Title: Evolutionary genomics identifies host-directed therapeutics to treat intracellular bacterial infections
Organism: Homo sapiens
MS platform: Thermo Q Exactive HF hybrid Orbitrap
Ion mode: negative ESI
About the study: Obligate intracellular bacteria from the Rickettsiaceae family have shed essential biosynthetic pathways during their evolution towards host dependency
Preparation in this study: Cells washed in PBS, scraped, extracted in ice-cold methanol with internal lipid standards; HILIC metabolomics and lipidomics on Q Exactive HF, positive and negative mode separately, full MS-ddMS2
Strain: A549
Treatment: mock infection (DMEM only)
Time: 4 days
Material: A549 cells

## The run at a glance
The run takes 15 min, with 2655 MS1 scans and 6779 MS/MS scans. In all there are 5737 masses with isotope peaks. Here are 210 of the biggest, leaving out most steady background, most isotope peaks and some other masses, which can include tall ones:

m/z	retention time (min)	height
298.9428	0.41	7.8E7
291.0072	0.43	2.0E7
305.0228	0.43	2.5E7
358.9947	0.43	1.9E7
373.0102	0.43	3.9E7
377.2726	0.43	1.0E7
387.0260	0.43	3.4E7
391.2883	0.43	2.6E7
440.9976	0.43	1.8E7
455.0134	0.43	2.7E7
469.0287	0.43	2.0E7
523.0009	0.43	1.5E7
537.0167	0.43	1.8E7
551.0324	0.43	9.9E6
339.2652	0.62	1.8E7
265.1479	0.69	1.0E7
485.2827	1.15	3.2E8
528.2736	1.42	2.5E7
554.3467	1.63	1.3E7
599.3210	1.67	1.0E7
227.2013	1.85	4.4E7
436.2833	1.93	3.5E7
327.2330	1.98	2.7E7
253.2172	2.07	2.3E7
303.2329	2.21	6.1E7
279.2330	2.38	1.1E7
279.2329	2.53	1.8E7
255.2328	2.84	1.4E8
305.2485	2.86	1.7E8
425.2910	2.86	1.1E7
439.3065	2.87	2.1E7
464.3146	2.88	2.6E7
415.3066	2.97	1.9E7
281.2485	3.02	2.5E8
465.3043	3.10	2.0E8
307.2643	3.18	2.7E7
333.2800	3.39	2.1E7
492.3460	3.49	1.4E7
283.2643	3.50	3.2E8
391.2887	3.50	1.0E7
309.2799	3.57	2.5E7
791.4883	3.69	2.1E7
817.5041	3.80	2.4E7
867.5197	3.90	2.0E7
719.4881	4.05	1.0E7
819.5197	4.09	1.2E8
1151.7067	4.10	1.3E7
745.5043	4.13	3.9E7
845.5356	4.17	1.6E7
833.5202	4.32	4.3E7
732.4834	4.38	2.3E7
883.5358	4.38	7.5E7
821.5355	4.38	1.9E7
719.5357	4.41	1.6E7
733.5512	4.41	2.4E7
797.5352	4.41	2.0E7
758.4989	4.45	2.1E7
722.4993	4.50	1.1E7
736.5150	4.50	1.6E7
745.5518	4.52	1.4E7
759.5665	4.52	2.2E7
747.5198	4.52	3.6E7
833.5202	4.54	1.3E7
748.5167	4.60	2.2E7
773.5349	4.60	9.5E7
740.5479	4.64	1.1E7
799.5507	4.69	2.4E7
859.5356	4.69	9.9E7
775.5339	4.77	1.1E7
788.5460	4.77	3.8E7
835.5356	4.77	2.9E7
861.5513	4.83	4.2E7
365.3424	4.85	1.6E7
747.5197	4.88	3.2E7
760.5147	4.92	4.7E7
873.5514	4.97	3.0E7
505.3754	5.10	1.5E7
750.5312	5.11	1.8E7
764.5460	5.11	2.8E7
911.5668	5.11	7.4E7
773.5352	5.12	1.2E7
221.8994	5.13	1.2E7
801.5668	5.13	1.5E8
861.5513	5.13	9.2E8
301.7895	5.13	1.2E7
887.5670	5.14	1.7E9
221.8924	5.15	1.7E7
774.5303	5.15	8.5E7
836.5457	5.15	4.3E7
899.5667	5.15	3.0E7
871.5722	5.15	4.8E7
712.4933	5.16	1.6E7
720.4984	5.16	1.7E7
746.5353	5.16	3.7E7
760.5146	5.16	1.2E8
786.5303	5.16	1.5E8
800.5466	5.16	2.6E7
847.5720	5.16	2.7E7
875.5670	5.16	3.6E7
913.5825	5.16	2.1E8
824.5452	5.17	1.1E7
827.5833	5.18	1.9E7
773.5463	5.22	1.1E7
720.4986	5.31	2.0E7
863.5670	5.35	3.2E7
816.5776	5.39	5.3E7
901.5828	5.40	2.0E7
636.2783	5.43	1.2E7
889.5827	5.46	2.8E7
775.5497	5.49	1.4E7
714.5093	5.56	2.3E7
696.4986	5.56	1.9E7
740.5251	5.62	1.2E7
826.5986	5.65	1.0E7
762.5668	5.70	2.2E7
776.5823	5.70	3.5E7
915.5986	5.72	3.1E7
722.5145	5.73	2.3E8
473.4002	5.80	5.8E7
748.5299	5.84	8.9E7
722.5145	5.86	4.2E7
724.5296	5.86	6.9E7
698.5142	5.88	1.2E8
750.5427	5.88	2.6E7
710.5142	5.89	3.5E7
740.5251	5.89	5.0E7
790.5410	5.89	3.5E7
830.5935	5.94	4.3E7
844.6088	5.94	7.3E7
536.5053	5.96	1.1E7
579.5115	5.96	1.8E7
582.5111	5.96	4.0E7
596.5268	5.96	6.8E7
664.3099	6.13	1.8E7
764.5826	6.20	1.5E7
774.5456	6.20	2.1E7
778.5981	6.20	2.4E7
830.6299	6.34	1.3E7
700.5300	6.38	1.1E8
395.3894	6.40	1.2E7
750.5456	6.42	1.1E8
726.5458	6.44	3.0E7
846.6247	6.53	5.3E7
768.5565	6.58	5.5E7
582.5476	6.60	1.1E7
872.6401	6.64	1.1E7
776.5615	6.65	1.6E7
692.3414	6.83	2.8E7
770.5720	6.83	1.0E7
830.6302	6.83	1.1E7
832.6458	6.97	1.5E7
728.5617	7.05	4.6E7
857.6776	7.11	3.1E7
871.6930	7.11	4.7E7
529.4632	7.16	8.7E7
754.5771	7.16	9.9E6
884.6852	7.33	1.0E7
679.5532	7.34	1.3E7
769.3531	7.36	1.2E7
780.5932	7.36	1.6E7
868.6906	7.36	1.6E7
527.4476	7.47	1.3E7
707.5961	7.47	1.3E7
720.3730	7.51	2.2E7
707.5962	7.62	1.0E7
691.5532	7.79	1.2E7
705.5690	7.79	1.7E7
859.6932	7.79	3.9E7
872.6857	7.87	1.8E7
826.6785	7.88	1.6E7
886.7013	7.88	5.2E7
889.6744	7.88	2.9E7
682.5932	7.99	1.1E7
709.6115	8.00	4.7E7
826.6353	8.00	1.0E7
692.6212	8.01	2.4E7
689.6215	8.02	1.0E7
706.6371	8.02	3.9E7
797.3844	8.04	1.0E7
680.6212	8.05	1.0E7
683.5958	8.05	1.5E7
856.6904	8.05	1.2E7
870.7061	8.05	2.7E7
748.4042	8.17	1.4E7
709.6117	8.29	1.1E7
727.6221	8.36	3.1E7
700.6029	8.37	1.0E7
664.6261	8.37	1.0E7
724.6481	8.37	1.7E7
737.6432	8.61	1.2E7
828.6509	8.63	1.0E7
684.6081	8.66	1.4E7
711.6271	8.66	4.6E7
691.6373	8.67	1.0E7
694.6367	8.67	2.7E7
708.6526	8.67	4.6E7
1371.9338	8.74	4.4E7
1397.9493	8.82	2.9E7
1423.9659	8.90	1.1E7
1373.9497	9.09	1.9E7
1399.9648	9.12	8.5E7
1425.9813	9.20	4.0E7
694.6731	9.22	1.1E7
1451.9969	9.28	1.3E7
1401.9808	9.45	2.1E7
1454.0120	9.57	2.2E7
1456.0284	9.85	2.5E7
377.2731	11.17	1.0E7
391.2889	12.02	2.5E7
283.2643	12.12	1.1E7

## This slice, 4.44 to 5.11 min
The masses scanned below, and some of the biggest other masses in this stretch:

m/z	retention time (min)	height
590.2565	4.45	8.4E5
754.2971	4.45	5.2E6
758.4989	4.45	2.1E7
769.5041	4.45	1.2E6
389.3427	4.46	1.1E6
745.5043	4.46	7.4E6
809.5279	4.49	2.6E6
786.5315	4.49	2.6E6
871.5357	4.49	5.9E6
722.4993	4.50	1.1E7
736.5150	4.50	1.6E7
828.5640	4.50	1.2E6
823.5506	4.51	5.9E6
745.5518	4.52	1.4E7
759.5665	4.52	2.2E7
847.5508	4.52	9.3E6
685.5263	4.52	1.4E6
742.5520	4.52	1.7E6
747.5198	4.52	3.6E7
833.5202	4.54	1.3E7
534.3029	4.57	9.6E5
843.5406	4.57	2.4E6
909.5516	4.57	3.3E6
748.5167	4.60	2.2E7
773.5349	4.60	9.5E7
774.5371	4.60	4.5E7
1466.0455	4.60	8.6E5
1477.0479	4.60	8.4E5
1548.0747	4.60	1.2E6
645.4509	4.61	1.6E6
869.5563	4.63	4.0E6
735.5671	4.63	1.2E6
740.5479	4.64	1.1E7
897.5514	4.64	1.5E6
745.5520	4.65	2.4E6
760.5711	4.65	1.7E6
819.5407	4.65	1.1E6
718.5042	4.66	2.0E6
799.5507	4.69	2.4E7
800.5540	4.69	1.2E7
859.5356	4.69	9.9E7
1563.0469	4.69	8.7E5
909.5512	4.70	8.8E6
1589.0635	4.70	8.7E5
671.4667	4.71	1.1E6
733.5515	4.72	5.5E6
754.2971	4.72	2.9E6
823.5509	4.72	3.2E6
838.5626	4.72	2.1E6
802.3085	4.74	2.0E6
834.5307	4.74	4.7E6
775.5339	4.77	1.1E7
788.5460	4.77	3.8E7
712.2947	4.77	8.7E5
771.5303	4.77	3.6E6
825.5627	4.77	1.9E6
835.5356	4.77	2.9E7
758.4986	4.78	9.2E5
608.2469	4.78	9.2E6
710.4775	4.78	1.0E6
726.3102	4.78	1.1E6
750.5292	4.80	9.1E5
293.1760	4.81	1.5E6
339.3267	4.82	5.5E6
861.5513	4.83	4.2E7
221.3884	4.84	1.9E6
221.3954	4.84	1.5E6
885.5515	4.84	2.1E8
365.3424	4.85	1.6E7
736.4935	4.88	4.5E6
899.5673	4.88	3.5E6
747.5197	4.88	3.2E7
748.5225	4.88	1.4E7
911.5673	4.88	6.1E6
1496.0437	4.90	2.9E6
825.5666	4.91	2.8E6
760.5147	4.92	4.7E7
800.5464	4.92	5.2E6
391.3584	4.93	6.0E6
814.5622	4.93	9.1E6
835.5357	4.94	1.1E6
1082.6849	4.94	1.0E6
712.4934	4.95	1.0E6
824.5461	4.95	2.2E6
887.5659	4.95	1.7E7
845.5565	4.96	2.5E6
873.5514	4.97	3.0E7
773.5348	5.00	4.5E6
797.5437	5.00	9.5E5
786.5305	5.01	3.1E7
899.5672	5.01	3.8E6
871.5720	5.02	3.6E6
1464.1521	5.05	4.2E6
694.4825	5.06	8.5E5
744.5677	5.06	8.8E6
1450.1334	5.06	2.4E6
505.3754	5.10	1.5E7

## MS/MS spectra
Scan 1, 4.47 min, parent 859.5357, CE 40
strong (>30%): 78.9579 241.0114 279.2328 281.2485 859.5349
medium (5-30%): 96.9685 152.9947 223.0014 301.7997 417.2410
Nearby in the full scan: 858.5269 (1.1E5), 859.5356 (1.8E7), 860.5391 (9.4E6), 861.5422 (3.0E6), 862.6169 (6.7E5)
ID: Level 3: PI 18:1_18:2 | C45H81O13P | [M-H]-. Chain lengths come from the fragments; sn-positions and double-bond positions are open.
Assigned peaks: 859.5349 C45H80O13P- (precursor); 417.2410 C21H38O6P-; 281.2485 C18H33O2-; 279.2328 C18H31O2-; 241.0114 C6H10O8P-; 223.0014 C6H8O7P-; 152.9947 C3H6O5P-; 96.9685 H2O4P-

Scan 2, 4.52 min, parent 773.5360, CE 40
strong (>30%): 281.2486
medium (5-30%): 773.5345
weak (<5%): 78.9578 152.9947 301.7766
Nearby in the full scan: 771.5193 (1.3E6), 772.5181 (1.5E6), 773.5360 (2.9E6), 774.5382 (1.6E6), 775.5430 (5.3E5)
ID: PG 18:1_18:1, C42H79O10P, [M-H]-; phosphatidylglycerol (or its isomer BMP) by its class-specific fragments.
Assigned peaks: 773.5345 C42H78O10P- (precursor); 281.2486 C18H33O2-

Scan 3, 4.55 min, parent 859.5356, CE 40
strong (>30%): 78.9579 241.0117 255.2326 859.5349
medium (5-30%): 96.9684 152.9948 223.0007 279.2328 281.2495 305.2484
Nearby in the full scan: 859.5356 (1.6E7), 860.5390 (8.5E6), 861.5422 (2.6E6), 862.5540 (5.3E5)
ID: [M-H]- of PI 36:3, C45H81O13P (rule-based lipid annotation). Sum composition; the individual chains are not resolved.
Assigned peaks: 859.5349 C45H80O13P- (precursor); 305.2484 C20H33O2-; 279.2328 C18H31O2-; 255.2326 C16H31O2-; 241.0117 C6H10O8P-; 223.0007 C6H8O7P-; 152.9948 C3H6O5P-

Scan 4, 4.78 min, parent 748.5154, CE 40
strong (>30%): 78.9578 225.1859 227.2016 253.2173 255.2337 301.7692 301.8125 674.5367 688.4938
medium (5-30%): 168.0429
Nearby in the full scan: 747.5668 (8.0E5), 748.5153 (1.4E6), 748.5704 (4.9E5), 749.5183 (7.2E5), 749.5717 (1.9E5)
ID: Fragments are those of a phosphatidylcholine. Mass fits PC 30:1, C38H74NO8P, as [M+HCOO]-.
Assigned peaks: 255.2337 C16H31O2-; 253.2173 C16H29O2-; 227.2016 C14H27O2-; 225.1859 C14H25O2-; 168.0429 C4H11NO4P-

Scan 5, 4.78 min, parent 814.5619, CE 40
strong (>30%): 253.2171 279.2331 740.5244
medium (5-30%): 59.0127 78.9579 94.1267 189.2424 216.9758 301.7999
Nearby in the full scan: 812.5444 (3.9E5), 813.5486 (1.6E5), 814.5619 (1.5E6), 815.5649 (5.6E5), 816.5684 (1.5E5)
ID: PC 16:1_18:2, C42H78NO8P, [M+CH3COO]-; phosphatidylcholine by its class-specific fragments. Double-bond positions are not determined.
Assigned peaks: 740.5244 C41H75NO8P- (C3H6O2 lost); 279.2331 C18H31O2-; 253.2171 C16H29O2-; 216.9758 C3H6O9P-

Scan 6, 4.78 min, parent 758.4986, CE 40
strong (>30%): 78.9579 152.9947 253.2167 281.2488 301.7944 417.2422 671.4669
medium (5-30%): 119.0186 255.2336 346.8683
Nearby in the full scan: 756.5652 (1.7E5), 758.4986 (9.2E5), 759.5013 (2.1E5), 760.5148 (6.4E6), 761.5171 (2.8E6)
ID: Level 3: PS 16:1_18:1 | C40H74NO10P | [M-H]-.
Assigned peaks: 671.4669 C37H68O8P- (C3H5NO2 lost); 281.2488 C18H33O2-; 255.2336 C16H31O2-; 253.2167 C16H29O2-; 152.9947 C3H6O5P-

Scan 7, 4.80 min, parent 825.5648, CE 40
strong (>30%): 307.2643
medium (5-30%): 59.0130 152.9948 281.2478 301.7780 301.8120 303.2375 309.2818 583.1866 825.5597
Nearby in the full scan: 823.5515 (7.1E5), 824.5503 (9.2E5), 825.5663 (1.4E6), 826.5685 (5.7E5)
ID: phosphatidylglycerol (or its isomer BMP); PG 20:2_20:2; C46H83O10P; [M-H]-.
Assigned peaks: 825.5597 C46H82O10P- (precursor); 307.2643 C20H35O2-; 281.2478 C18H33O2-; 152.9948 C3H6O5P-; 59.0130 C2H3O2-

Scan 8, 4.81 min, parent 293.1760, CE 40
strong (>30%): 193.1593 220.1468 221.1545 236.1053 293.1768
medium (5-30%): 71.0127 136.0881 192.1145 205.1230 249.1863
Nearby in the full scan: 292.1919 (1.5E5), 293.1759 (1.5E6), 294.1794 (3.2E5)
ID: Formula only (level 4): ion C17H25O4-; adduct uncertain.
Assigned peaks: 293.1768 C17H25O4- (precursor); 249.1863 C16H25O2- (CO2 lost); 236.1053 C13H16O4-•; 221.1545 C14H21O2- (C3H4O2 lost); 220.1468 C14H20O2-•; 205.1230 C13H17O2- (C4H8O2 lost); 193.1593 C13H21O-; 192.1145 C12H16O2-•

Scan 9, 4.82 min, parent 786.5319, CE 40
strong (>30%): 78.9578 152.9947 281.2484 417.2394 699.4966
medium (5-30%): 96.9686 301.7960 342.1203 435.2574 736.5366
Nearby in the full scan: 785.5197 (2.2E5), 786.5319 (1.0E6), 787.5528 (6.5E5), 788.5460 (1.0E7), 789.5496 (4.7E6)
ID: The fragments point to phosphatidylserine: PS 18:1_18:1, C42H78NO10P, [M-H]-.
Assigned peaks: 699.4966 C39H72O8P- (C3H5NO2 lost); 417.2394 C21H38O6P-; 281.2484 C18H33O2-; 152.9947 C3H6O5P-; 96.9686 H2O4P-

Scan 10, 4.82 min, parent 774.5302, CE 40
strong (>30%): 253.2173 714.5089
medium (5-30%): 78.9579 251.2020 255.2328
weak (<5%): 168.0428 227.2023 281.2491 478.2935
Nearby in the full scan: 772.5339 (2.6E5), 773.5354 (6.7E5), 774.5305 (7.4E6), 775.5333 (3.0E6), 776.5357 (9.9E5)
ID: [M+HCOO]- of PC 16:1_16:1, C40H76NO8P (rule-based lipid annotation). Double-bond positions are not determined.
Assigned peaks: 714.5089 C39H73NO8P- (C2H4O2 lost); 255.2328 C16H31O2-; 253.2173 C16H29O2-; 251.2020 C16H27O2-

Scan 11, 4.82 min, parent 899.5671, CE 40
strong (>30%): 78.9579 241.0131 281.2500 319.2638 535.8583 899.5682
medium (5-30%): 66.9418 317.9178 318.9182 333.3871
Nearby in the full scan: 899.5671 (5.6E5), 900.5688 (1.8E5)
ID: [M-H]- of PI 18:1_21:3, C48H85O13P (rule-based lipid annotation). Double-bond positions are not determined.
Assigned peaks: 899.5682 C48H84O13P- (precursor); 319.2638 C21H35O2-

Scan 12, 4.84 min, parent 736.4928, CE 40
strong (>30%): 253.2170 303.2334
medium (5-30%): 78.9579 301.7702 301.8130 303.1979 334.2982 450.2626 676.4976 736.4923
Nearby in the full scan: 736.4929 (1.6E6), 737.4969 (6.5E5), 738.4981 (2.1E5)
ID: Likely formula C41H72NO8P ([M-H]-, ion C41H71NO8P-).
Assigned peaks: 736.4923 C41H71NO8P- (precursor); 450.2626 C21H41NO7P-; 303.2334 C20H31O2-; 253.2170 C16H29O2-

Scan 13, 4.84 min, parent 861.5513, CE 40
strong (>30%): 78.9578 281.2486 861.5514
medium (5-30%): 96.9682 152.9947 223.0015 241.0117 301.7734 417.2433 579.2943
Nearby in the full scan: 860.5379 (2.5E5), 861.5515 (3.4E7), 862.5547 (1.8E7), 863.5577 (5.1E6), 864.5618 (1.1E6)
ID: Lipid: PI 18:1_18:1 (C45H83O13P, [M-H]-). Double-bond positions are not determined.
Assigned peaks: 861.5514 C45H82O13P- (precursor); 579.2943 C27H48O11P-; 417.2433 C28H33O3-; 281.2486 C18H33O2-; 241.0117 C6H10O8P-; 223.0015 C6H8O7P-; 152.9947 C3H6O5P-

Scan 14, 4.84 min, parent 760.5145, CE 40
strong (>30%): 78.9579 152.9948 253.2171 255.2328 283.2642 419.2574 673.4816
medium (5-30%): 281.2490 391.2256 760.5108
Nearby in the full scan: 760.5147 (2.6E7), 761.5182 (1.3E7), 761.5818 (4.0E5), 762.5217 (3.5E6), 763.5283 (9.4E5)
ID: Fragments are those of a phosphatidylserine. Mass fits PS 34:1, C40H76NO10P, as [M-H]-. Only the total of carbons and double bonds is known.
Assigned peaks: 760.5108 C40H75NO10P- (precursor); 673.4816 C37H70O8P- (C3H5NO2 lost); 419.2574 C21H40O6P-; 391.2256 C19H36O6P-; 283.2642 C18H35O2-; 281.2490 C18H33O2-; 255.2328 C16H31O2-; 253.2171 C16H29O2-; 152.9948 C3H6O5P-

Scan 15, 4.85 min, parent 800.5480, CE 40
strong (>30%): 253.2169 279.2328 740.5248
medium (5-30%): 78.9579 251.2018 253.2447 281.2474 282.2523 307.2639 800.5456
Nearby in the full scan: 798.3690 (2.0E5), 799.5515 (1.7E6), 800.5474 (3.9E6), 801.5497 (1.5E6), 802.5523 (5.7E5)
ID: [M+HCOO]- of PC 16:1_18:2, C42H78NO8P (rule-based lipid annotation). Chain lengths come from the fragments; sn-positions and double-bond positions are open.
Assigned peaks: 800.5456 C43H79NO10P- (precursor); 740.5248 C41H75NO8P- (C2H4O2 lost); 307.2639 C20H35O2-; 281.2474 C18H33O2-; 279.2328 C18H31O2-; 253.2169 C16H29O2-; 251.2018 C16H27O2-

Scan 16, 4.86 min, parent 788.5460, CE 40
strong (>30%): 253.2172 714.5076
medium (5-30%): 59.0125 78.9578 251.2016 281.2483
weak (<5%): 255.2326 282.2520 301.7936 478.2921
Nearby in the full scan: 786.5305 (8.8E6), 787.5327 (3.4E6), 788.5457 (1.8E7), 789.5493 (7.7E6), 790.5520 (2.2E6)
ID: The fragments point to phosphatidylcholine: PC 16:1_16:1, C40H76NO8P, [M+CH3COO]-. Double-bond positions are not determined.
Assigned peaks: 714.5076 C39H73NO8P- (C3H6O2 lost); 281.2483 C18H33O2-; 255.2326 C16H31O2-; 253.2172 C16H29O2-; 251.2016 C16H27O2-

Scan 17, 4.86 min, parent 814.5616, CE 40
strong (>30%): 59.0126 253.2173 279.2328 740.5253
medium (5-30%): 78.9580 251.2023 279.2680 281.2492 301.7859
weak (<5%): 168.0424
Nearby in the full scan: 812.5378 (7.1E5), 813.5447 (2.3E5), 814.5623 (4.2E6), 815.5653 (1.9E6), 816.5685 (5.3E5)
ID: The fragments point to phosphatidylcholine: PC 16:1_18:2, C42H78NO8P, [M+CH3COO]-. Chain lengths come from the fragments; sn-positions and double-bond positions are open.
Assigned peaks: 281.2492 C18H33O2-; 279.2328 C18H31O2-; 253.2173 C16H29O2-; 251.2023 C16H27O2-; 168.0424 C4H11NO4P-

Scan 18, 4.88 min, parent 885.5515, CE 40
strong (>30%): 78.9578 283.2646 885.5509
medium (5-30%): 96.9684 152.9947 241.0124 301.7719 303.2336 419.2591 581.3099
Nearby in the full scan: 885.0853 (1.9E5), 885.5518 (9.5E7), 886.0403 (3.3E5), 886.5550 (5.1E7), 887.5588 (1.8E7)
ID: [M-H]- of PI 18:0_20:4, C47H83O13P (rule-based lipid annotation).
Assigned peaks: 885.5509 C47H82O13P- (precursor); 581.3099 C27H50O11P-; 419.2591 C28H35O3-; 303.2336 C20H31O2-; 283.2646 C18H35O2-; 241.0124 C6H10O8P-; 152.9947 C3H6O5P-

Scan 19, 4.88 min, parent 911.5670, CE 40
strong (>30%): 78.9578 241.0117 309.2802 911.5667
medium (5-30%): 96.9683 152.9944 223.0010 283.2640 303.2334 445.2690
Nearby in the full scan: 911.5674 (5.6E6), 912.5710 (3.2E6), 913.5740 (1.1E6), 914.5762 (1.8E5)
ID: Lipid: PI 40:5 (C49H85O13P, [M-H]-). Sum composition; the individual chains are not resolved.
Assigned peaks: 911.5667 C49H84O13P- (precursor); 309.2802 C20H37O2-; 303.2334 C20H31O2-; 283.2640 C18H35O2-; 241.0117 C6H10O8P-; 223.0010 C6H8O7P-

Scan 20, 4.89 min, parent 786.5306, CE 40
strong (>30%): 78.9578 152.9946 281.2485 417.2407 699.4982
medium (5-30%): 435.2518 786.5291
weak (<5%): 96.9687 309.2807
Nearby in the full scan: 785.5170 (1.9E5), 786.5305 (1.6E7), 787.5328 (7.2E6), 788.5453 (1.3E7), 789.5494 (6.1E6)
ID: The fragments point to phosphatidylserine: PS 18:1_18:1, C42H78NO10P, [M-H]-. Double-bond positions are not determined.
Assigned peaks: 786.5291 C42H77NO10P- (precursor); 699.4982 C39H72O8P- (C3H5NO2 lost); 435.2518 C21H40O7P-; 417.2407 C21H38O6P-; 281.2485 C18H33O2-; 96.9687 H2O4P-

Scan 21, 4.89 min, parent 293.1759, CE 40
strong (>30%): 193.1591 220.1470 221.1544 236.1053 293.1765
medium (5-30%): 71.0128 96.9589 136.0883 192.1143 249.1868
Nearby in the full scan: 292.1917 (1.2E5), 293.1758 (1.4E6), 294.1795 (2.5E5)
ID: Level 4: C17H25O4-.
Assigned peaks: 293.1765 C17H25O4- (precursor); 236.1053 C13H16O4-•; 221.1544 C14H21O2- (C3H4O2 lost); 220.1470 C14H20O2-•; 193.1591 C13H21O-; 136.0883 C9H12O-•; 71.0128 C3H3O2-

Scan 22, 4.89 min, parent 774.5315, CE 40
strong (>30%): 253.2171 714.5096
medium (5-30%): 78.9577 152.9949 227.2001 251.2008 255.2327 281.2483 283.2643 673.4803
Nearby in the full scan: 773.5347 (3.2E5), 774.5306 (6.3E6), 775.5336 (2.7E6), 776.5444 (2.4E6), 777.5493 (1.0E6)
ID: Fragments are those of a phosphatidylcholine. Mass fits PC 16:1_16:1, C40H76NO8P, as [M+HCOO]-. Chain lengths come from the fragments; sn-positions and double-bond positions are open.
Assigned peaks: 673.4803 C37H70O8P-; 283.2643 C18H35O2-; 281.2483 C18H33O2-; 255.2327 C16H31O2-; 253.2171 C16H29O2-; 251.2008 C16H27O2-; 152.9949 C3H6O5P-

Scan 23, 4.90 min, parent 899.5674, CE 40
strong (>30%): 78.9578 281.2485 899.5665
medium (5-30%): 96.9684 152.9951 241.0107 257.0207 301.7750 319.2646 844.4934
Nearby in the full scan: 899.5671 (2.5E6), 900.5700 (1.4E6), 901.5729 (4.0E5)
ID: [M-H]- of PI 18:1_21:3, C48H85O13P (rule-based lipid annotation).
Assigned peaks: 899.5665 C48H84O13P- (precursor); 319.2646 C21H35O2-; 281.2485 C18H33O2-; 241.0107 C6H10O8P-; 152.9951 C3H6O5P-

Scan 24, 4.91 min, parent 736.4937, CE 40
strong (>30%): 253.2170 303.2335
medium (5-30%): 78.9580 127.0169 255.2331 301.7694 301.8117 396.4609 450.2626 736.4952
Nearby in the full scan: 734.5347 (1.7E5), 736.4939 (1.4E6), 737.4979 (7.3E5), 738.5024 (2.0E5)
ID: Level 3: PE 16:1_20:4 | C41H72NO8P | [M-H]-. Double-bond positions are not determined.
Assigned peaks: 736.4952 C41H71NO8P- (precursor); 450.2626 C21H41NO7P-; 303.2335 C20H31O2-; 255.2331 C16H31O2-; 253.2170 C16H29O2-; 127.0169 C2H8O4P-; 78.9580 O3P-

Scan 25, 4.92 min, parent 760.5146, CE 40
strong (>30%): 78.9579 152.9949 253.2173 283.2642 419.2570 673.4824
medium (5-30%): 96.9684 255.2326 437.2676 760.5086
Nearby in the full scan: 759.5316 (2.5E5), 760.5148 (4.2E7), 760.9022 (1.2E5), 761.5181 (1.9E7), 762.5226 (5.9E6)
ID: [M-H]- of PS 16:1_18:0, C40H76NO10P (rule-based lipid annotation). Chain lengths come from the fragments; sn-positions and double-bond positions are open.
Assigned peaks: 760.5086 C40H75NO10P- (precursor); 673.4824 C37H70O8P- (C3H5NO2 lost); 437.2676 C21H42O7P-; 419.2570 C21H40O6P-; 283.2642 C18H35O2-; 255.2326 C16H31O2-; 253.2173 C16H29O2-; 152.9949 C3H6O5P-

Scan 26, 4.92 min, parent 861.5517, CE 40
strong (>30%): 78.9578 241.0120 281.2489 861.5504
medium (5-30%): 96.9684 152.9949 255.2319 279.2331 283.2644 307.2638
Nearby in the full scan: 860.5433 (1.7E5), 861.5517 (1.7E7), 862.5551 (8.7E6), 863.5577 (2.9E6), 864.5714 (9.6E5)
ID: Fragments are those of a phosphatidylinositol. Mass fits PI 36:2, C45H83O13P, as [M-H]-.
Assigned peaks: 861.5504 C45H82O13P- (precursor); 307.2638 C20H35O2-; 283.2644 C18H35O2-; 281.2489 C18H33O2-; 279.2331 C18H31O2-; 255.2319 C16H31O2-; 241.0120 C6H10O8P-; 152.9949 C3H6O5P-

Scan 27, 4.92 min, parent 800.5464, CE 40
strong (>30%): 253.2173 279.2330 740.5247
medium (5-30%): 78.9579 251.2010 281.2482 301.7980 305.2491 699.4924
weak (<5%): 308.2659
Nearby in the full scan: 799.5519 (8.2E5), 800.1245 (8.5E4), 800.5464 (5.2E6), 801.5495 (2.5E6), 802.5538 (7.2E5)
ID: [M+HCOO]- of PC 16:1_18:2, C42H78NO8P (rule-based lipid annotation). Chain lengths come from the fragments; sn-positions and double-bond positions are open.
Assigned peaks: 740.5247 C41H75NO8P- (C2H4O2 lost); 305.2491 C20H33O2-; 281.2482 C18H33O2-; 279.2330 C18H31O2-; 253.2173 C16H29O2-; 251.2010 C16H27O2-

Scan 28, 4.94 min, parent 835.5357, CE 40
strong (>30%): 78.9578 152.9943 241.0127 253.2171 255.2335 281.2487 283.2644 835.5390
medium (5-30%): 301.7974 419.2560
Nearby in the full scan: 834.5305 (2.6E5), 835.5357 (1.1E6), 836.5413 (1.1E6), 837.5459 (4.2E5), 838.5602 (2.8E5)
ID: [M-H]- of PI 34:1, C43H81O13P (rule-based lipid annotation).
Assigned peaks: 835.5390 C43H80O13P- (precursor); 419.2560 C21H40O6P-; 283.2644 C18H35O2-; 281.2487 C18H33O2-; 255.2335 C16H31O2-; 253.2171 C16H29O2-

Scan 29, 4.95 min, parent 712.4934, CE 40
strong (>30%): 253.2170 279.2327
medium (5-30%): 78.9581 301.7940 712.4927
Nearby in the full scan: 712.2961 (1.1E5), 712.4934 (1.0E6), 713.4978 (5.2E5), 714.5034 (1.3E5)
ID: Likely formula C39H72NO8P ([M-H]-, ion C39H71NO8P-).
Assigned peaks: 712.4927 C39H71NO8P- (precursor); 279.2327 C18H31O2-; 253.2170 C16H29O2-; 78.9581 O3P-

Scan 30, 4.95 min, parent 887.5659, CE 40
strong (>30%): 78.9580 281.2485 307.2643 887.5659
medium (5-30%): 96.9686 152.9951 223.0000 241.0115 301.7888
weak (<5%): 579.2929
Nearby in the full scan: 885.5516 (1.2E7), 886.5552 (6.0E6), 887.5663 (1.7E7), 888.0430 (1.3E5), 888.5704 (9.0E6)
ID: [M-H]- of PI 18:1_20:2, C47H85O13P (rule-based lipid annotation). Chain lengths come from the fragments; sn-positions and double-bond positions are open.
Assigned peaks: 887.5659 C47H84O13P- (precursor); 579.2929 C27H48O11P-; 307.2643 C20H35O2-; 281.2485 C18H33O2-; 241.0115 C6H10O8P-; 152.9951 C3H6O5P-; 96.9686 H2O4P-

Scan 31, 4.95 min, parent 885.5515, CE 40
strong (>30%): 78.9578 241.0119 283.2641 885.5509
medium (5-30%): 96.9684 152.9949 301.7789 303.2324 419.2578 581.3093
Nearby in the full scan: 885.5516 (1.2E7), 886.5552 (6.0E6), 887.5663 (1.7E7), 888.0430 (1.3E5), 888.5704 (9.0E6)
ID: PI 18:0_20:4, C47H83O13P, [M-H]-; phosphatidylinositol by its class-specific fragments.
Assigned peaks: 885.5509 C47H82O13P- (precursor); 581.3093 C27H50O11P-; 419.2578 C28H35O3-; 303.2324 C20H31O2-; 283.2641 C18H35O2-; 241.0119 C6H10O8P-; 152.9949 C3H6O5P-

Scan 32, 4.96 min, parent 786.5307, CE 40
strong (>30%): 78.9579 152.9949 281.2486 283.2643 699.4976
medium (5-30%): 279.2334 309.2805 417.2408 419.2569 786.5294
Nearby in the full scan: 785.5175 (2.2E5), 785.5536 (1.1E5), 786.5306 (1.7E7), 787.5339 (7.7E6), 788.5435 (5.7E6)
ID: Fragments are those of a phosphatidylserine. Mass fits PS 18:1_18:1, C42H78NO10P, as [M-H]-. Double-bond positions are not determined.
Assigned peaks: 786.5294 C42H77NO10P- (precursor); 699.4976 C39H72O8P- (C3H5NO2 lost); 419.2569 C21H40O6P-; 417.2408 C21H38O6P-; 309.2805 C20H37O2-; 283.2643 C18H35O2-; 281.2486 C18H33O2-; 279.2334 C18H31O2-; 152.9949 C3H6O5P-

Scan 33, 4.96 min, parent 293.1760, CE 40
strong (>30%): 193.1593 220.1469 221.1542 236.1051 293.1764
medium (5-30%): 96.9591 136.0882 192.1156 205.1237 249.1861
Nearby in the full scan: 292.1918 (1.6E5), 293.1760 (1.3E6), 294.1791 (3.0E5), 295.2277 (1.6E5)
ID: Precursor ion composition C17H25O4-; no structure assigned.
Assigned peaks: 293.1764 C17H25O4- (precursor); 249.1861 C16H25O2- (CO2 lost); 236.1051 C13H16O4-•; 221.1542 C14H21O2- (C3H4O2 lost); 220.1469 C14H20O2-•; 205.1237 C13H17O2- (C4H8O2 lost); 193.1593 C13H21O-; 192.1156 C12H16O2-•; 136.0882 C9H12O-•

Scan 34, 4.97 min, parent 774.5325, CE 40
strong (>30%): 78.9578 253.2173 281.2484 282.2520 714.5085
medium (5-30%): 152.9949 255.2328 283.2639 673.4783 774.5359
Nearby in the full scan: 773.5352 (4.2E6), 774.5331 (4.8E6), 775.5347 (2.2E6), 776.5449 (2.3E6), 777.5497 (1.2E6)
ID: The fragments point to phosphatidylcholine: PC 16:1_16:1, C40H76NO8P, [M+HCOO]-. Double-bond positions are not determined.
Assigned peaks: 774.5359 C41H77NO10P- (precursor); 714.5085 C39H73NO8P- (C2H4O2 lost); 283.2639 C18H35O2-; 281.2484 C18H33O2-; 255.2328 C16H31O2-; 253.2173 C16H29O2-; 152.9949 C3H6O5P-

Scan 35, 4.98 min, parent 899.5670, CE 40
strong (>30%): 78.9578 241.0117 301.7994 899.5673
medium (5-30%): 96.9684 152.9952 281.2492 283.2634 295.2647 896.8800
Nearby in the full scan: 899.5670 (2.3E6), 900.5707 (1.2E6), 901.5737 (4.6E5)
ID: [M-H]- of PI 39:4, C48H85O13P (rule-based lipid annotation).
Assigned peaks: 899.5673 C48H84O13P- (precursor); 295.2647 C19H35O2-; 283.2634 C18H35O2-; 281.2492 C18H33O2-; 241.0117 C6H10O8P-; 152.9952 C3H6O5P-

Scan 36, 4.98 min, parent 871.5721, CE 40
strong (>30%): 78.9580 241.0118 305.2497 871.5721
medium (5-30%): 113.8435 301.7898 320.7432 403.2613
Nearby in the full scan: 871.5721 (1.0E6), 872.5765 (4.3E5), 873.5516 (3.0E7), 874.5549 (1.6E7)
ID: Composition C47H84O12P-; not identified further.
Assigned peaks: 871.5721 C47H84O12P- (precursor); 403.2613 C21H40O5P-; 241.0118 C6H10O8P-; 78.9580 O3P-

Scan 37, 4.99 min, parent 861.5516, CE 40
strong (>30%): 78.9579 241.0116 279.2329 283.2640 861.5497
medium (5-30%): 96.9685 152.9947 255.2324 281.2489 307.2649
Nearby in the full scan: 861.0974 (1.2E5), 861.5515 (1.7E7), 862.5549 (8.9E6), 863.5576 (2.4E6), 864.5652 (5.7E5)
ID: [M-H]- of PI 36:2, C45H83O13P (rule-based lipid annotation).
Assigned peaks: 861.5497 C45H82O13P- (precursor); 307.2649 C20H35O2-; 283.2640 C18H35O2-; 281.2489 C18H33O2-; 279.2329 C18H31O2-; 255.2324 C16H31O2-; 241.0116 C6H10O8P-; 152.9947 C3H6O5P-

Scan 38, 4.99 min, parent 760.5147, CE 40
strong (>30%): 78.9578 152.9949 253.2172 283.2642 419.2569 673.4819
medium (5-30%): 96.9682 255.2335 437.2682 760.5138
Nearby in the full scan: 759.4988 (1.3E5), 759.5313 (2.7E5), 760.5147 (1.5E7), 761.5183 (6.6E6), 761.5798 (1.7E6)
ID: [M-H]- of PS 16:1_18:0, C40H76NO10P (rule-based lipid annotation). Double-bond positions are not determined.
Assigned peaks: 760.5138 C40H75NO10P- (precursor); 673.4819 C37H70O8P- (C3H5NO2 lost); 437.2682 C21H42O7P-; 419.2569 C21H40O6P-; 283.2642 C18H35O2-; 255.2335 C16H31O2-; 253.2172 C16H29O2-; 152.9949 C3H6O5P-

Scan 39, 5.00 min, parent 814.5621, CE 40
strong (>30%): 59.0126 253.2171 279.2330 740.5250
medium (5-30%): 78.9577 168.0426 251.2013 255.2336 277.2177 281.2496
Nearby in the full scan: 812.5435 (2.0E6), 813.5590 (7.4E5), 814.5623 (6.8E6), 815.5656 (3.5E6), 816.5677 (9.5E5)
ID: [M+CH3COO]- of PC 16:1_18:2, C42H78NO8P (rule-based lipid annotation). Chain lengths come from the fragments; sn-positions and double-bond positions are open.
Assigned peaks: 740.5250 C41H75NO8P- (C3H6O2 lost); 279.2330 C18H31O2-; 277.2177 C18H29O2-; 255.2336 C16H31O2-; 253.2171 C16H29O2-; 251.2013 C16H27O2-; 168.0426 C4H11NO4P-

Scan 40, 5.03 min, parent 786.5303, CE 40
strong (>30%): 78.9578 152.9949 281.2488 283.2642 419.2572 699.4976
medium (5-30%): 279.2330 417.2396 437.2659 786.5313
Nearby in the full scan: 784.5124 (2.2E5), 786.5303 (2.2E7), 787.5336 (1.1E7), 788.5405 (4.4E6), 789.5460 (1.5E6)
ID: Fragments are those of a phosphatidylserine. Mass fits PS 36:2, C42H78NO10P, as [M-H]-. Only the total of carbons and double bonds is known.
Assigned peaks: 786.5313 C42H77NO10P- (precursor); 699.4976 C39H72O8P- (C3H5NO2 lost); 437.2659 C21H42O7P-; 419.2572 C21H40O6P-; 417.2396 C21H38O6P-; 283.2642 C18H35O2-; 281.2488 C18H33O2-; 279.2330 C18H31O2-; 152.9949 C3H6O5P-

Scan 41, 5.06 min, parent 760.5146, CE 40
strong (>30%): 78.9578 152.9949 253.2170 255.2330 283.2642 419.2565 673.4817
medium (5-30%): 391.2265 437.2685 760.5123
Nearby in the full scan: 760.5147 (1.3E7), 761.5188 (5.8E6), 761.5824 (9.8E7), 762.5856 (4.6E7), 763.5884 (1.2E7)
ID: Fragments are those of a phosphatidylserine. Mass fits PS 16:1_18:0, C40H76NO10P, as [M-H]-.
Assigned peaks: 760.5123 C40H75NO10P- (precursor); 673.4817 C37H70O8P- (C3H5NO2 lost); 437.2685 C24H40NO4P-•; 419.2565 C21H40O6P-; 391.2265 C26H31O3-; 283.2642 C18H35O2-; 255.2330 C16H31O2-; 253.2170 C16H29O2-; 152.9949 C3H6O5P-

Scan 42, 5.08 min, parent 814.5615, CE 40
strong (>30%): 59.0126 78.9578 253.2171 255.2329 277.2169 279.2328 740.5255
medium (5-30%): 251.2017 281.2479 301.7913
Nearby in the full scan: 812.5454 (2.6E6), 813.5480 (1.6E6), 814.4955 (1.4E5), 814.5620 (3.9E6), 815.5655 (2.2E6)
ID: Lipid: PC 34:3 (C42H78NO8P, [M+CH3COO]-).
Assigned peaks: 281.2479 C18H33O2-; 279.2328 C18H31O2-; 277.2169 C18H29O2-; 255.2329 C16H31O2-; 253.2171 C16H29O2-; 251.2017 C16H27O2-

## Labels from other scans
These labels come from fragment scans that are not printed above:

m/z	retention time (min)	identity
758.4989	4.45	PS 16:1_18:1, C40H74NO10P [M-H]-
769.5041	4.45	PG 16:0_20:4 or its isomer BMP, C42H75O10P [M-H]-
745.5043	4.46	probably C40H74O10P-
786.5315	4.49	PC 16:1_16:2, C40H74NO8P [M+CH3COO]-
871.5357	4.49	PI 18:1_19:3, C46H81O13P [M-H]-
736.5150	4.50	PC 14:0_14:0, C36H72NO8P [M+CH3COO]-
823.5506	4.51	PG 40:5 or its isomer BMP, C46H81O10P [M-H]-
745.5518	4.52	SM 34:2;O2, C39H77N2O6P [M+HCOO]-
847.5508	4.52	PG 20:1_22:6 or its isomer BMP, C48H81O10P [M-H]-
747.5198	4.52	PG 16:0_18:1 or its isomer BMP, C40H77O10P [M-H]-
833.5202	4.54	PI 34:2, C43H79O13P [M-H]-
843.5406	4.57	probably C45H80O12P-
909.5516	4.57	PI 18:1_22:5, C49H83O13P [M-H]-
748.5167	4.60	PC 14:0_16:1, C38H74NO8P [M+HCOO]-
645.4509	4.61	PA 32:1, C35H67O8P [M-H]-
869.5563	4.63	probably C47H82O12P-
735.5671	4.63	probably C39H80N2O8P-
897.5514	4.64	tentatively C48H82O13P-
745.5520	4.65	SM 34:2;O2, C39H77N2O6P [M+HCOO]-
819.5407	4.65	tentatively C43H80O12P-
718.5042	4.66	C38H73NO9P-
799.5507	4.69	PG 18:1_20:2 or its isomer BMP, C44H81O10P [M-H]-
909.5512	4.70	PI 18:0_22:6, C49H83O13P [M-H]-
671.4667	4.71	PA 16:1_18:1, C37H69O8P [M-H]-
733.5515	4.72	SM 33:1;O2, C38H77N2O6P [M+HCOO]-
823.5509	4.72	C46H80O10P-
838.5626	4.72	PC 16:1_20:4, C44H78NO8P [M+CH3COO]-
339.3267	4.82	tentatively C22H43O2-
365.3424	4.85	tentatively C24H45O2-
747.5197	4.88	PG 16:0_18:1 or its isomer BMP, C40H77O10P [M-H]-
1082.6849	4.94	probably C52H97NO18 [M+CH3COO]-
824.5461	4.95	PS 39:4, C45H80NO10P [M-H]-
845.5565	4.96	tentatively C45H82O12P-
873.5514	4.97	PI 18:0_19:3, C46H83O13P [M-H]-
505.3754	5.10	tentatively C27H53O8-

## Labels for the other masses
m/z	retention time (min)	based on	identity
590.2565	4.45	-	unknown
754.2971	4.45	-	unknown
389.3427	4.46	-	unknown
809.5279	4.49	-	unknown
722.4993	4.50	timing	probably [M+HCOO]- of the molecule that gives 736.5150 (PC 14:0_14:0)
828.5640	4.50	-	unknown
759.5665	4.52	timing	probably [M+CH3COO]- of the molecule that gives 745.5518 (SM 34:2;O2)
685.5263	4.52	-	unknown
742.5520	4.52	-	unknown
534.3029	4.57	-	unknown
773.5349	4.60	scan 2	PG 18:1_18:1 or its isomer BMP, C42H79O10P [M-H]-
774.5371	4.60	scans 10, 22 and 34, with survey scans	probably an isotope peak of 773.5349, and not the ion that its scan alone suggests
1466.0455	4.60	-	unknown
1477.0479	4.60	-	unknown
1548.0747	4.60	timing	probably [2M-H]- of the molecule that gives 773.5349 (PG 18:1_18:1 or its isomer BMP)
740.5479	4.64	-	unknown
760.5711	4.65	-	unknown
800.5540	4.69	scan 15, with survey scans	probably an isotope peak of 799.5507, and not the ion that its scan alone suggests
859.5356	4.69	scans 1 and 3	PI 18:1_18:2, C45H81O13P [M-H]-
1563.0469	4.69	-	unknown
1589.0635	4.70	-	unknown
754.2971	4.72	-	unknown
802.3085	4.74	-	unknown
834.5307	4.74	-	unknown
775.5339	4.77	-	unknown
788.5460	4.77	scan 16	PC 16:1_16:1, C40H76NO8P [M+CH3COO]-
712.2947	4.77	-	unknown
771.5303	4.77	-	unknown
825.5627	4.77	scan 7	PG 20:2_20:2 or its isomer BMP, C46H83O10P [M-H]-
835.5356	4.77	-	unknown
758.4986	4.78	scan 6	PS 16:1_18:1, C40H74NO10P [M-H]-
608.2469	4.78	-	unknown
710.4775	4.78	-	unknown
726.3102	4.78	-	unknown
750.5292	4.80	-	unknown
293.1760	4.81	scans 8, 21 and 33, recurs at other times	C17H25O4- (perhaps background, or a peak's tail)
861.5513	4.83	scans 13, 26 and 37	PI 18:1_18:1, C45H83O13P [M-H]-
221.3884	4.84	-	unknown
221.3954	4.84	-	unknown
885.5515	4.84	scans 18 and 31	PI 18:0_20:4, C47H83O13P [M-H]-
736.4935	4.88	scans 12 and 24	PE 16:1_20:4, C41H72NO8P [M-H]-
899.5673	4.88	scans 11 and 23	PI 18:1_21:3, C48H85O13P [M-H]-
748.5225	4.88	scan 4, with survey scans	probably an isotope peak of 747.5197, and not the ion that its scan alone suggests
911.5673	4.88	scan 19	PI 40:5, C49H85O13P [M-H]-
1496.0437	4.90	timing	probably [2M-H]- of the molecule that gives 747.5197 (PG 16:0_18:1 or its isomer BMP)
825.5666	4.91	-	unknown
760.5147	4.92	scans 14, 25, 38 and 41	PS 34:1, C40H76NO10P [M-H]-
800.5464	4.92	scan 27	PC 16:1_18:2, C42H78NO8P [M+HCOO]-
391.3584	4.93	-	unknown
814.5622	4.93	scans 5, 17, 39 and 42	PC 16:1_18:2, C42H78NO8P [M+CH3COO]-
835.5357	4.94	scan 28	PI 34:1, C43H81O13P [M-H]-
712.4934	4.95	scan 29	probably C39H72NO8P [M-H]-
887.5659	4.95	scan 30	PI 18:1_20:2, C47H85O13P [M-H]-
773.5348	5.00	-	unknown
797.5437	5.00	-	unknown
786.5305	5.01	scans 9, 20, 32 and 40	PS 18:1_18:1, C42H78NO10P [M-H]-
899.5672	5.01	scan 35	PI 39:4, C48H85O13P [M-H]-
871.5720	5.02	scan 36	C47H84O12P-
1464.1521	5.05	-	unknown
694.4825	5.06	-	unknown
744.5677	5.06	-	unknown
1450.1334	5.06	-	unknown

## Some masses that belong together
- At 4.50 min, 2 masses probably come from one molecule, PC 14:0_14:0 (C36H72NO8P): 736.5150 [M+CH3COO]- and 722.4993 [M+HCOO]-.
- At 4.52 min, 2 masses probably come from one molecule, SM 34:2;O2 (C39H77N2O6P): 745.5518 [M+HCOO]- and 759.5665 [M+CH3COO]-.
- At 4.60 min, 2 masses probably come from one molecule, PG 18:1_18:1 or its isomer BMP (C42H79O10P): 773.5349 [M-H]- and 1548.0747 [2M-H]-.
- At 4.88 min, 2 masses probably come from one molecule, PG 16:0_18:1 or its isomer BMP (C40H77O10P): 747.5197 [M-H]- and 1496.0437 [2M-H]-.